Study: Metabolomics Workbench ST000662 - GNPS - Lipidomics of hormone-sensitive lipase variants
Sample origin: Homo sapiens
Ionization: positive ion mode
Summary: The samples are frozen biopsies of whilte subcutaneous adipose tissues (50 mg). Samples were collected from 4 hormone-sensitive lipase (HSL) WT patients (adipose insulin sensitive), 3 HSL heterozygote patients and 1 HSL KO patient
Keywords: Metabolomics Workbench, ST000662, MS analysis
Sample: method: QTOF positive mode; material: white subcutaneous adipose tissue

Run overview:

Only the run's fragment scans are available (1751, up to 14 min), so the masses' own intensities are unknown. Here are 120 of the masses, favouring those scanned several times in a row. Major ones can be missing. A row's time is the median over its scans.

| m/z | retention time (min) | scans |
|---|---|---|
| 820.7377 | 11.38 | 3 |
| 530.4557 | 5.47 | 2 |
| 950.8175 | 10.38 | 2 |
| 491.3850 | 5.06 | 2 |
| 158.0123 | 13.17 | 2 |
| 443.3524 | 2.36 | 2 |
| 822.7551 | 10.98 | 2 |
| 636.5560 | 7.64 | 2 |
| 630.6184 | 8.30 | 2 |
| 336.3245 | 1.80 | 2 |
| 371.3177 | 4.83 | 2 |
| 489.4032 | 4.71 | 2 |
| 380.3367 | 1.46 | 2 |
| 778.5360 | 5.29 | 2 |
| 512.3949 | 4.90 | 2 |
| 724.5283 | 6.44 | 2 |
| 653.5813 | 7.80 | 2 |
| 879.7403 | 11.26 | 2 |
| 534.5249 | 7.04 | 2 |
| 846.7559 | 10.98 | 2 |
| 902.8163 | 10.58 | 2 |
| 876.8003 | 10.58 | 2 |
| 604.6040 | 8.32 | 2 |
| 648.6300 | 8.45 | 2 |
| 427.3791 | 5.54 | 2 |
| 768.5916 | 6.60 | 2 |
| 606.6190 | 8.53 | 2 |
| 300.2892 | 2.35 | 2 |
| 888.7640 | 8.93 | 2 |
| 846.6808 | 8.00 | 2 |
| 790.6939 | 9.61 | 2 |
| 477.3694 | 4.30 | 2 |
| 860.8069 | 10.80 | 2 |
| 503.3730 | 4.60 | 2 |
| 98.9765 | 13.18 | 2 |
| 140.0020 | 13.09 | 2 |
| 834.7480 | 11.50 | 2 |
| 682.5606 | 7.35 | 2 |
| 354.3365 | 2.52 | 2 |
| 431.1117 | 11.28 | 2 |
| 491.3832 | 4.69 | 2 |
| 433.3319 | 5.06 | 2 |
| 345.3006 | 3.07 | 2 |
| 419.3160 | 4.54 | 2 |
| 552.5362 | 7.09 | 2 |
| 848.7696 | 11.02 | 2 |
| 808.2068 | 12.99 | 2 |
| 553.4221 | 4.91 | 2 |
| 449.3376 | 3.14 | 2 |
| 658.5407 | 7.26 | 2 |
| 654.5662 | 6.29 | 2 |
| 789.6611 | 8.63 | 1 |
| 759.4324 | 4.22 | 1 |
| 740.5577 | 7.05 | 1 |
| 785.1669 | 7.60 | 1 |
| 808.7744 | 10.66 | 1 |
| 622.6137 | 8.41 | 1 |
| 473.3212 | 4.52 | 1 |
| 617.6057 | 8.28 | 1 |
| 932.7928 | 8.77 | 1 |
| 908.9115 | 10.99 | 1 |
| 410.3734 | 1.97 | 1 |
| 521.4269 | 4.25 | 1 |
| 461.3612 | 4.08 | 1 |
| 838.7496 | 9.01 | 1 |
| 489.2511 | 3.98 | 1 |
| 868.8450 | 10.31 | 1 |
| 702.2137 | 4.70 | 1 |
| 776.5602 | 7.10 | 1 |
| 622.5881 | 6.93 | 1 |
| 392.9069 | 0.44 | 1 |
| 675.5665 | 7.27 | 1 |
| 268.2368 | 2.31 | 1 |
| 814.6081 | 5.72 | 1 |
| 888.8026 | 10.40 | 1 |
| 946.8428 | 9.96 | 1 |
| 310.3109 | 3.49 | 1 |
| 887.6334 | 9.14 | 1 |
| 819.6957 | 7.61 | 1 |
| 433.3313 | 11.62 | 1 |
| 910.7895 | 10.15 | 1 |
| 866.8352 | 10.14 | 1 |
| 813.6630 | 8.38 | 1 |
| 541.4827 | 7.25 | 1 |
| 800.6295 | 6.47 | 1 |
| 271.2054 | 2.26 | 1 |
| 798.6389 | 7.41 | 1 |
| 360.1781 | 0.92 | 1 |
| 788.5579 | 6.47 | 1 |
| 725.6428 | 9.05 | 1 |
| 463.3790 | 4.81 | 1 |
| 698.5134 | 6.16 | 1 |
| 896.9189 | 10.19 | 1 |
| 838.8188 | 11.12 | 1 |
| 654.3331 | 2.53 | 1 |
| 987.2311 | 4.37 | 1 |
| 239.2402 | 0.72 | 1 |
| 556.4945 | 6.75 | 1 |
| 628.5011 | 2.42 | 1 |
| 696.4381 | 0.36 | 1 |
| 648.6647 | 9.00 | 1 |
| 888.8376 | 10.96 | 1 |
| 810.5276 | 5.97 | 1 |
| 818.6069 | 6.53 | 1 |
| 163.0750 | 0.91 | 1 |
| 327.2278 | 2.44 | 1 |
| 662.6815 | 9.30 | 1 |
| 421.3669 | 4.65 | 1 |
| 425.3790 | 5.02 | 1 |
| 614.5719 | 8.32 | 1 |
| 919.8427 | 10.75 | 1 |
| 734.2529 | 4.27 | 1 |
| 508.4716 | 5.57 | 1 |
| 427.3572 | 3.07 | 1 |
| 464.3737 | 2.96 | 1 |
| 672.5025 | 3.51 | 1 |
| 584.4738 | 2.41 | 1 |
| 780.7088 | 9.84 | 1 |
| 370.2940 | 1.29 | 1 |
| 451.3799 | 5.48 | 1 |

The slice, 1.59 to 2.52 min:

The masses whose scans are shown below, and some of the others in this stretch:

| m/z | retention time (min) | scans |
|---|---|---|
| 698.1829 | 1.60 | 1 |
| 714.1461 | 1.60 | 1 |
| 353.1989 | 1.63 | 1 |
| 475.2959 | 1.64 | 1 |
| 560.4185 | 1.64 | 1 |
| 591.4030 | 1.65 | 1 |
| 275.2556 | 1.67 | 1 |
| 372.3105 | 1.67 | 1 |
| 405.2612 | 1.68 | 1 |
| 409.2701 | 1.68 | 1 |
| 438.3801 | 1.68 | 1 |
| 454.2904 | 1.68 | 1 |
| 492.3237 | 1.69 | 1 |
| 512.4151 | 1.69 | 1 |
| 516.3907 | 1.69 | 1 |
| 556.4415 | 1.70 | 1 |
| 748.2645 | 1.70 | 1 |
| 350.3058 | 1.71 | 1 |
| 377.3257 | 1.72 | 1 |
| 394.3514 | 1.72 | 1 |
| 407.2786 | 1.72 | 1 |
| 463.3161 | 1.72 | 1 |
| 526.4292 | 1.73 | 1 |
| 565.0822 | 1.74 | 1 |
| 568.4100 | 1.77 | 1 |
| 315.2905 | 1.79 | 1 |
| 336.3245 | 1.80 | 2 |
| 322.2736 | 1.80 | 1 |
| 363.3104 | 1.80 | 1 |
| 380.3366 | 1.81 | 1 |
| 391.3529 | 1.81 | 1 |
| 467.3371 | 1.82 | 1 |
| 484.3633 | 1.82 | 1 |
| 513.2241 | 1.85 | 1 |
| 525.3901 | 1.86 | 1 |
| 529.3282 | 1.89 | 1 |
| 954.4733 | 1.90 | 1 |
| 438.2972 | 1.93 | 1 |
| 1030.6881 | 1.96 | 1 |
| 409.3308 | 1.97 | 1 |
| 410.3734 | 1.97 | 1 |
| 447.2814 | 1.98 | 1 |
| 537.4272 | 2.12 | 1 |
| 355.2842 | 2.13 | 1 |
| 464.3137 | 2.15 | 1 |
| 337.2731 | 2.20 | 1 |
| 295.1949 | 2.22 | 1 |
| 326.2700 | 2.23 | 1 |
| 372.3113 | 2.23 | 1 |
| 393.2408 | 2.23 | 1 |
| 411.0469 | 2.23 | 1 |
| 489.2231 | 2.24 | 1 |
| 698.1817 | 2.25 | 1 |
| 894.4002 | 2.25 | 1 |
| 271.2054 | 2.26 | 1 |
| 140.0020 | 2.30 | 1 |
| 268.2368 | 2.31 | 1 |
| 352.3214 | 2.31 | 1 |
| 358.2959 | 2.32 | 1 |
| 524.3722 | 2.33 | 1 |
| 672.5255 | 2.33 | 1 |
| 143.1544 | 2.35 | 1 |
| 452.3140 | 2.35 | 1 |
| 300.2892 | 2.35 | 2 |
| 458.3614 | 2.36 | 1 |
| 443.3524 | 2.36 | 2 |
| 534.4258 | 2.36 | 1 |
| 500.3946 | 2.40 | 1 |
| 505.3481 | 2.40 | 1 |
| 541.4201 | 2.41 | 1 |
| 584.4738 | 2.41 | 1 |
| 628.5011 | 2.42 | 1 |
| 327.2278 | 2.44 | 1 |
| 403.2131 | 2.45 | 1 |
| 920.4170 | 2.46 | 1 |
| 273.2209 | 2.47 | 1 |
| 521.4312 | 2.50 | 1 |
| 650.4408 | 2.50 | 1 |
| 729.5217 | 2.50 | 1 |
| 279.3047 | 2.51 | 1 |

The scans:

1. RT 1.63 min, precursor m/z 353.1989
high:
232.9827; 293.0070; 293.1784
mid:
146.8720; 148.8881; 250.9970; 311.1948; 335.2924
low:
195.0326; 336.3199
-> Precursor loses C2H4O2 to 293.1784. No confident formula. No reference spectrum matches.

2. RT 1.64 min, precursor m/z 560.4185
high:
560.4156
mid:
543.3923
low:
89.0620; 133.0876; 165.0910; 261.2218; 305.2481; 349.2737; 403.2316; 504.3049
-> C30H58NO8+; most likely C30H54O8 as [M+NH4]+. No structure assigned. Confidence 0.93.
Peaks:
165.0910 C10H13O2+
261.2218 C18H29O+
305.2481 C20H33O2+
403.2316 C20H35O8+
543.3923 C30H55O8+
560.4156 C30H58NO8+ (precursor)
Chance of each structure for C30H54O8 [M+NH4]+:
CCCCCCCCCCc1ccc(OCCOCCOCCOCCOCCOCCOCCO)cc1 (in silico), p=11%
CCCCCCCC(C)(C)c1ccc(OCCOCCOCCOCCOCCOCCOCCO)cc1 (in silico), p=4%
something else, p=85%

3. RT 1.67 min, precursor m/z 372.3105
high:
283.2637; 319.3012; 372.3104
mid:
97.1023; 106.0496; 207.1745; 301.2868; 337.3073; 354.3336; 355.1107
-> Ion formula C21H42NO4+; adduct and structure open.

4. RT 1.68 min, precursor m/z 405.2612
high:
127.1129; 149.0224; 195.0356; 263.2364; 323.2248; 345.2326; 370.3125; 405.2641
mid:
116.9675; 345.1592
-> Small ions: 127.1129 C8H15O+. No confident formula. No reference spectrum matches.

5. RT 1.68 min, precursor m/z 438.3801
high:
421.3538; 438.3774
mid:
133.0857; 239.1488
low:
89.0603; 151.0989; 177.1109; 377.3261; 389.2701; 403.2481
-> C23H52NO6+; most likely C23H48O6 as [M+NH4]+. No structure assigned. Confidence 0.96. Likely class: Organooxygen compounds.
Peaks:
239.1488 C10H23O6+
421.3538 C23H49O6+
438.3774 C23H52NO6+ (precursor)
Chance of each structure for C23H48O6 [M+NH4]+:
2-[2-[2-[2-(2-tridecoxyethoxy)ethoxy]ethoxy]ethoxy]ethanol, CCCCCCCCCCCCCOCCOCCOCCOCCOCCO, p=13%
CC(C)CCCCCCCCCCOCCOCCOCCOCCOCCO, p=9%
CCCCCCCCCCC(C)COCCOCCOCCOCCOCCO (in silico), p=3%
something else, p=75%

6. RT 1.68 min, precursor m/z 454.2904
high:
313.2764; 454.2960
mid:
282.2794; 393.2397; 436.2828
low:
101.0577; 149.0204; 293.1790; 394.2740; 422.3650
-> A weak lead: LPE 16:0, C21H44NO7P, [M+H]+. Confidence 0.53.
Peaks:
282.2794 C18H36NO+
313.2764 C19H37O3+
393.2397 C19H38O6P+
394.2740 C19H41NO5P+
436.2828 C21H43NO6P+
454.2960 C21H45NO7P+ (precursor)

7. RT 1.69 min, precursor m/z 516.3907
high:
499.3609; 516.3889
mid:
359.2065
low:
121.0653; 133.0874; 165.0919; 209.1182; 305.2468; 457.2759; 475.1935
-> C28H54NO7+; most likely C28H50O7 as [M+NH4]+. No structure assigned. Confidence 0.92. Likely class: Benzene and substituted derivatives.
Peaks:
121.0653 C8H9O+
165.0919 C10H13O2+
209.1182 C12H17O3+
359.2065 C18H31O7+
499.3609 C28H51O7+
516.3889 C28H54NO7+ (precursor)
Chance of each structure for C28H50O7 [M+NH4]+:
CCCCCCCCCCc1ccc(OCCOCCOCCOCCOCCOCCO)cc1, p=8%
CCCCCCCC(C)(C)c1ccc(OCCOCCOCCOCCOCCOCCO)cc1 (in silico), p=3%
something else, p=89%

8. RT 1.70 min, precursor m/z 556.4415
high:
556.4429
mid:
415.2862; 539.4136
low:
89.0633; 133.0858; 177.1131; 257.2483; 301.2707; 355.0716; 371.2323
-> Tentatively Octaethylene glycol monododecyl ether, CCCCCCCCCCCCOCCOCCOCCOCCOCCOCCOCCOCCO or a related isomer (C28H58O9, [M+NH4]+). Confidence 0.56. Likely class: Organooxygen compounds. A better scan would help confirm this.
Peaks:
133.0858 C6H13O3+
177.1131 C8H17O4+
257.2483 C16H33O2+
539.4136 C28H59O9+
556.4429 C28H62NO9+ (precursor)

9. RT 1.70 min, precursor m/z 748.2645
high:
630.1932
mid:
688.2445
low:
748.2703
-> Precursor loses C2H4O2 to 688.2445. Formula candidates: C32H46NO19+ 0.17. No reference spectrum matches.

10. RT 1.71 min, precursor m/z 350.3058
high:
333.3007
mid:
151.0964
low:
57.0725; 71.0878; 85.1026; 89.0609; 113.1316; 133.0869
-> Small ions: 89.0609 C4H9O2+, 85.1026 C6H13+. No confident formula. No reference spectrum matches.

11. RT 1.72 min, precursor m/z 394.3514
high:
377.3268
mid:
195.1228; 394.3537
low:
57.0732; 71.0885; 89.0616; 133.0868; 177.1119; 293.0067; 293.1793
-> C21H48NO5+; most likely C21H44O5 as [M+NH4]+. No structure assigned. Confidence 0.91. Likely class: Organooxygen compounds.
Peaks:
195.1228 C8H19O5+
377.3268 C21H45O5+
394.3537 C21H48NO5+ (precursor)
Chance of each structure for C21H44O5 [M+NH4]+:
2-[2-[2-(2-tridecoxyethoxy)ethoxy]ethoxy]ethanol, CCCCCCCCCCCCCOCCOCCOCCOCCO, p=26%
2-[2-[2-[2-(11-methyldodecoxy)ethoxy]ethoxy]ethoxy]ethanol, CC(C)CCCCCCCCCCOCCOCCOCCOCCO, p=3%
something else, p=71%

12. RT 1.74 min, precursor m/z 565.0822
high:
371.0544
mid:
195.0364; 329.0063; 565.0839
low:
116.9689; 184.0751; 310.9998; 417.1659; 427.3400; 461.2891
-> Formula candidates: C16H27N2O16P2+ 0.16. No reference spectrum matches.

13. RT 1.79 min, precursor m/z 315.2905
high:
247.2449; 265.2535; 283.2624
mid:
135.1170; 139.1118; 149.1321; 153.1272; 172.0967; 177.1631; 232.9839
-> Ion formula C19H39O3+; adduct and structure open. Confidence 0.97.
Peaks:
135.1170 C10H15+
139.1118 C9H15O+
149.1321 C11H17+
153.1272 C10H17O+
265.2535 C18H33O+
283.2624 C18H35O2+
Chance of each structure for C19H38O3 [M+H]+:
Methyl 12-hydroxyoctadecanoate, CCCCCCC(O)CCCCCCCCCCC(=O)OC, p=5%
methyl 10-hydroxyoctadecanoate, CCCCCCCCC(O)CCCCCCCCC(=O)OC, p=4%
methyl 13-hydroxyoctadecanoate, CCCCCC(O)CCCCCCCCCCCC(=O)OC, p=4%
something else, p=87%

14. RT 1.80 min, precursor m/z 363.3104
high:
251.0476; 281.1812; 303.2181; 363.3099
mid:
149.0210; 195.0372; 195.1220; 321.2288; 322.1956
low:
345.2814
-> Ion formula C20H43O5+; adduct and structure open. Another ion of the same compound would help confirm this. Some main peaks are unassigned, so the spectrum may be mixed.

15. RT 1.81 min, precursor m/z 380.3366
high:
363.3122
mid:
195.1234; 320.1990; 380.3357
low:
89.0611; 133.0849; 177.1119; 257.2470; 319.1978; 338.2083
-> Likely 3,6,9,12-Tetraoxatetracosan-1-ol, CCCCCCCCCCCCOCCOCCOCCOCCO or a close isomer (C20H42O5, [M+NH4]+). Confidence 0.75. Likely class: Organooxygen compounds.
Peaks:
195.1234 C8H19O5+
363.3122 C20H43O5+
380.3357 C20H46NO5+ (precursor)

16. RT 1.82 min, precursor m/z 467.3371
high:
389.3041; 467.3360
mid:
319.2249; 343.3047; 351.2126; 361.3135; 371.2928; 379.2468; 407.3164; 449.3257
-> Ion formula C27H47O6+; adduct and structure open. Confidence 0.91.
Peaks:
361.3135 C24H41O2+
371.2928 C25H39O2+
379.2468 C22H35O5+
389.3041 C25H41O3+
407.3164 C25H43O4+
449.3257 C27H45O5+
467.3360 C27H47O6+ (precursor)

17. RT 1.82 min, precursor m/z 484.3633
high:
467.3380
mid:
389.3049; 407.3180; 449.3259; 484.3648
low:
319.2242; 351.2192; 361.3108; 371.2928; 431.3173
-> Best ion formula, uncertain: C27H50NO6+. Confidence 0.66.
Peaks:
361.3108 C24H41O2+
371.2928 C25H39O2+
389.3049 C25H41O3+
407.3180 C25H43O4+
431.3173 C27H43O4+
449.3259 C27H45O5+
467.3380 C27H47O6+
484.3648 C27H50NO6+ (precursor)

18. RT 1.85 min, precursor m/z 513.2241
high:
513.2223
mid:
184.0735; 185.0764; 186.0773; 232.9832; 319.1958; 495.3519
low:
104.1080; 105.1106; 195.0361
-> Small ions: 104.1080 C5H14NO+. Commonly read as 104.1080 (choline), though other structures fit. No confident formula. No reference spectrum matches.

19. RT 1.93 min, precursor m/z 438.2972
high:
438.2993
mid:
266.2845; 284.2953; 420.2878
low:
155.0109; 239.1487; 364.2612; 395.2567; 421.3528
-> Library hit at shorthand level: LPE O-16:1 | C21H44NO6P | [M+H]+. Double-bond position and branching are not determined. Belongs to ether lysophosphatidylethanolamine.
Peaks:
155.0109 C3H8O5P+
266.2845 C18H36N+
284.2953 C18H38NO+
364.2612 C18H39NO4P+
420.2878 C21H43NO5P+
438.2993 C21H45NO6P+ (precursor)

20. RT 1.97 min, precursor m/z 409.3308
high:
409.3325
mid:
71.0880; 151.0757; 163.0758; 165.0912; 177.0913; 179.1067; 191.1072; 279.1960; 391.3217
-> Formula only (level 4): ion C25H45O4+; adduct uncertain.
Peaks:
151.0757 C9H11O2+
163.0758 C10H11O2+
165.0912 C10H13O2+
177.0913 C11H13O2+
179.1067 C11H15O2+
191.1072 C12H15O2+
279.1960 C17H27O3+
391.3217 C25H43O3+
409.3325 C25H45O4+ (precursor)

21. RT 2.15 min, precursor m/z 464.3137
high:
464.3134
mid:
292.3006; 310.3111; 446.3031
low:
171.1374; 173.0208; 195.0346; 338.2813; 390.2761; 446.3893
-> Lipid LPE O-18:2 (C23H46NO6P, [M+H]+); chains and positions are not fixed. Confidence 0.94.
Peaks:
171.1374 C10H19O2+
292.3006 C20H38N+
310.3111 C20H40NO+
338.2813 C17H41NO3P+
390.2761 C20H41NO4P+
446.3031 C23H45NO5P+
464.3134 C23H47NO6P+ (precursor)

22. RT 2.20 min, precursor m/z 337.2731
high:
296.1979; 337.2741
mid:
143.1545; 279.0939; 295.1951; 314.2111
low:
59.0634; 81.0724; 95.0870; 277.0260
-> Best ion formula, uncertain: C21H37O3+. Another ion of the same compound would help confirm this. Some main peaks are unassigned, so the spectrum may be mixed.

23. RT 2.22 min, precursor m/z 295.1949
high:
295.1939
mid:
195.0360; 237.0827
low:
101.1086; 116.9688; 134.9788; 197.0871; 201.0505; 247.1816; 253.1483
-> Precursor loses C3H6 to 253.1483. Small ions: 101.1086 C5H13N2+. No confident formula. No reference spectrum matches.

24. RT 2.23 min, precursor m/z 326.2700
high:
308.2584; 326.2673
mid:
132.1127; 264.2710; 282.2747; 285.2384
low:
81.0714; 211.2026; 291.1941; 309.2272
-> Ion formula C19H36NO3+; adduct and structure open. Confidence 0.94.
Peaks:
264.2710 C18H34N+
308.2584 C19H34NO2+
326.2673 C19H36NO3+ (precursor)

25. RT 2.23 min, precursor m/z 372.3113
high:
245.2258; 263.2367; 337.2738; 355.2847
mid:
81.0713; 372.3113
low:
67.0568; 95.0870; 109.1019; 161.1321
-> [M+NH4]+ of C21H38O4. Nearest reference: MG 18:2; the fit is partial. (monoacylglycerol).
Peaks:
109.1019 C8H13+
161.1321 C12H17+
245.2258 C18H29+
263.2367 C18H31O+
337.2738 C21H37O3+
372.3113 C21H42NO4+ (precursor)

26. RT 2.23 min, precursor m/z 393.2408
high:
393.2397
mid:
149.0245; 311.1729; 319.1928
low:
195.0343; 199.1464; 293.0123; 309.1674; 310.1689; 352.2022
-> Comes out with scan 25, and together they fit one molecule, C21H38O4, as [M+NH4]+ there and [M+K]+ here. That would make the ion C21H38KO4+.

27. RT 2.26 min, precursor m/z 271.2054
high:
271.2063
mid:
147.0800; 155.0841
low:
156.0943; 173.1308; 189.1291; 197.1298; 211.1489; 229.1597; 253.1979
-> Precursor loses C3H6 to 229.1597. No confident formula. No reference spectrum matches.

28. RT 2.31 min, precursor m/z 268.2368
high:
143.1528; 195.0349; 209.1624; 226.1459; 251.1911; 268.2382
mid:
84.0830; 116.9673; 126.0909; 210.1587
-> Precursor loses C3H9N to 209.1624. No confident formula. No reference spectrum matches.

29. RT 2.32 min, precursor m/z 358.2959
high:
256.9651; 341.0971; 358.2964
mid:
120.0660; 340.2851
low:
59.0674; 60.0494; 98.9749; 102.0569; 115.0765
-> Precursor loses H2O to 340.2851. Small ions: 120.0660 C4H10NO3+. No confident formula. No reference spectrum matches.

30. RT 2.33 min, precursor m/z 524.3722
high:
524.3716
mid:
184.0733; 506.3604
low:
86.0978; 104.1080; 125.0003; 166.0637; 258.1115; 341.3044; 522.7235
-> lysophosphatidylcholine; LPC 18:0; C26H54NO7P; [M+H]+.
Peaks:
104.1080 C5H14NO+
125.0003 C2H6O4P+
184.0733 C5H15NO4P+
341.3044 C21H41O3+
506.3604 C26H53NO6P+
524.3716 C26H55NO7P+ (precursor)

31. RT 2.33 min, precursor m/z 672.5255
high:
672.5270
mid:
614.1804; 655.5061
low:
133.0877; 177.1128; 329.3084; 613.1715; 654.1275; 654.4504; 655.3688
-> Best ion formula, uncertain: C34H74NO11+. The call may need more than this one scan.

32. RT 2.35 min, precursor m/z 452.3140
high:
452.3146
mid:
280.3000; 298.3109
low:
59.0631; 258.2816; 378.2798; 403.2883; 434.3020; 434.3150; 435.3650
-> Probably LPE O-17:1, C22H46NO6P, as [M+H]+. Confidence 0.86.
Peaks:
258.2816 C16H36NO+
280.3000 C19H38N+
298.3109 C19H40NO+
378.2798 C19H41NO4P+
434.3020 C22H45NO5P+
452.3146 C22H47NO6P+ (precursor)

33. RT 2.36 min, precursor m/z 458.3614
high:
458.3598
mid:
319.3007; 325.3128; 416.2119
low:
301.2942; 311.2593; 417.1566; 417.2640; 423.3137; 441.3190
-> No confident formula. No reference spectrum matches.

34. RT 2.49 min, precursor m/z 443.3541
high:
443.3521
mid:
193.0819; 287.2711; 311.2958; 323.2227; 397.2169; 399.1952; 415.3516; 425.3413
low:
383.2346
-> Best ion formula, uncertain: C29H47O3+.

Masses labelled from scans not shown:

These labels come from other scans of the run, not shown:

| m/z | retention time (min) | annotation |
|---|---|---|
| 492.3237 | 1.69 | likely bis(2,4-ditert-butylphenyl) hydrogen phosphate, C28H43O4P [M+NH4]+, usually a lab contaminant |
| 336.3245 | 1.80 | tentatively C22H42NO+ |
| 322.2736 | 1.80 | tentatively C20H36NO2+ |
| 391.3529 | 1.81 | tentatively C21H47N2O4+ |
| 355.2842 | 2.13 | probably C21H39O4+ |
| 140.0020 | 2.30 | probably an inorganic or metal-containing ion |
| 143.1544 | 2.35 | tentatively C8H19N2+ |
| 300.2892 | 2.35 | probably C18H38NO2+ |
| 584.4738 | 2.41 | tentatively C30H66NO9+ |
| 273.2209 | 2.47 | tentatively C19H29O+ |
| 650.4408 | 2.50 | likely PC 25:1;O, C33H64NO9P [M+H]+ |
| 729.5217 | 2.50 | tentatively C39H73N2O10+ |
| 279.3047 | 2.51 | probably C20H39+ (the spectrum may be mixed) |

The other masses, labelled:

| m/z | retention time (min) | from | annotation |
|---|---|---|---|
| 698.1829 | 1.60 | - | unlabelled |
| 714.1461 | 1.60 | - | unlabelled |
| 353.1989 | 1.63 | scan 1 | unlabelled |
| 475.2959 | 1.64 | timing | probably [M+H]+ of the molecule that gives 492.3237 (C28H43O4P), usually a lab contaminant |
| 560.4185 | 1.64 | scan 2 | probably C30H54O8 [M+NH4]+ |
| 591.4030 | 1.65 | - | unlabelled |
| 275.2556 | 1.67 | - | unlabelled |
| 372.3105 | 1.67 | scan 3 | probably C21H42NO4+ |
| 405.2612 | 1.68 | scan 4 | unlabelled |
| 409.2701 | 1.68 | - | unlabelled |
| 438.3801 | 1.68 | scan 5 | probably C23H48O6 [M+NH4]+, in a PEG-type series, so probably a contaminant |
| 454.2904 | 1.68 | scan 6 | tentatively LPE 16:0, C21H44NO7P [M+H]+ |
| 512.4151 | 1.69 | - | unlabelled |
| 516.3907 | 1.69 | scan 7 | probably C28H50O7 [M+NH4]+ |
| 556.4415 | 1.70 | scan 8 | tentatively Octaethylene glycol monododecyl ether or an isomer, C28H58O9 [M+NH4]+, usually a lab contaminant |
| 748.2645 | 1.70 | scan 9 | unlabelled |
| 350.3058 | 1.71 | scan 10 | unlabelled |
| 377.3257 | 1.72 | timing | probably [M+H]+ of the molecule that gives 394.3514 (C21H44O5), in a PEG-type series, so probably a contaminant |
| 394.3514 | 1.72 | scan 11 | probably C21H44O5 [M+NH4]+, in a PEG-type series, so probably a contaminant |
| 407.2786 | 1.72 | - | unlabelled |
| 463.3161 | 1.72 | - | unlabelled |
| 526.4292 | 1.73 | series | likely an ethoxylated polymer, one of a series 44.026 Da apart in neutral mass |
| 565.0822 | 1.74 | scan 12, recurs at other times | unlabelled (perhaps background, or a peak's tail) |
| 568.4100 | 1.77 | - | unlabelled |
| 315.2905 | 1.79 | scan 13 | C19H39O3+ |
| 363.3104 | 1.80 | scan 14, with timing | probably [M+H]+ of the molecule that gives 380.3366 (likely 3,6,9,12-Tetraoxatetracosan-1-ol or an isomer), usually a lab contaminant |
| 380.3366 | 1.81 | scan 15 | likely 3,6,9,12-Tetraoxatetracosan-1-ol or an isomer, C20H42O5 [M+NH4]+, usually a lab contaminant |
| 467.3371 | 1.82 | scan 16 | C27H47O6+ |
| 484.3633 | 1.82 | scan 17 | tentatively C27H50NO6+ |
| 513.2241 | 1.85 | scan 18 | unlabelled |
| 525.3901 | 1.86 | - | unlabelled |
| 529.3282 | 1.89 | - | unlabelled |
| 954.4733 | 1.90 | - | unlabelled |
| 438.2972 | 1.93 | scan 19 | putatively LPE O-16:1, C21H44NO6P [M+H]+ |
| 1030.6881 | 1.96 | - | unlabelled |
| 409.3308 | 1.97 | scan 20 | C25H45O4+ |
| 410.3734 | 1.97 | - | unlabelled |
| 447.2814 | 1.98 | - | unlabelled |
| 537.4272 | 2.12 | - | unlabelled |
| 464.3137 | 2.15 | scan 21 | LPE O-18:2, C23H46NO6P [M+H]+ |
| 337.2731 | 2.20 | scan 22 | tentatively C21H37O3+ (the spectrum may be mixed) |
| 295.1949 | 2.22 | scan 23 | unlabelled |
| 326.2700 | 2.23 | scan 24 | C19H36NO3+ |
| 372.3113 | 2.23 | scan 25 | tentatively MG 18:2 or an isomer, C21H38O4 [M+NH4]+ |
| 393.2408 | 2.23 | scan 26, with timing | probably [M+K]+ of the molecule that gives 372.3113 (tentatively MG 18:2 or an isomer) |
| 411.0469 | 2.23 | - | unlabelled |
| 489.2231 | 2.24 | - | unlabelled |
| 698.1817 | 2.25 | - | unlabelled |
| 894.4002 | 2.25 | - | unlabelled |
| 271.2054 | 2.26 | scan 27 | unlabelled |
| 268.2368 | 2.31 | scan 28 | unlabelled |
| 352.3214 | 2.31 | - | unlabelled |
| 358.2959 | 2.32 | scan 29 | unlabelled |
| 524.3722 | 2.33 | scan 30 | LPC 18:0, C26H54NO7P [M+H]+ |
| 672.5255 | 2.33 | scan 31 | tentatively C34H74NO11+ |
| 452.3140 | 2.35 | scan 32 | likely LPE O-17:1, C22H46NO6P [M+H]+ |
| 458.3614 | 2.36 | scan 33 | unlabelled |
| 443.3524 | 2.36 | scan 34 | tentatively C29H47O3+ |
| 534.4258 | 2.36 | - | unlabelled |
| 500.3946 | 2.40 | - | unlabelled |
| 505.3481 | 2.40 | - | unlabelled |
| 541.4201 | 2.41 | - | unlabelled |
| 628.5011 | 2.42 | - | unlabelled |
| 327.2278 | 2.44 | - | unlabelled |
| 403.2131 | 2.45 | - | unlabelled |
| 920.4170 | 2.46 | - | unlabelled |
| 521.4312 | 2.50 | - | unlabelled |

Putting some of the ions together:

- At 1.69 min, 2 masses probably come from one molecule, likely bis(2,4-ditert-butylphenyl) hydrogen phosphate (C28H43O4P), usually a lab contaminant: 492.3237 [M+NH4]+ and 475.2959 [M+H]+.
- At 1.72 min, 2 masses probably come from one molecule, C21H44O5, in a PEG-type series, so probably a contaminant: 394.3514 [M+NH4]+ and 377.3257 [M+H]+.
- At 1.81 min, 2 masses probably come from one molecule, likely 3,6,9,12-Tetraoxatetracosan-1-ol or an isomer (C20H42O5), usually a lab contaminant: 380.3366 [M+NH4]+ and 363.3104 [M+H]+.
- At 2.23 min, 2 masses probably come from one molecule, tentatively MG 18:2 or an isomer (C21H38O4): 372.3113 [M+NH4]+ and 393.2408 [M+K]+.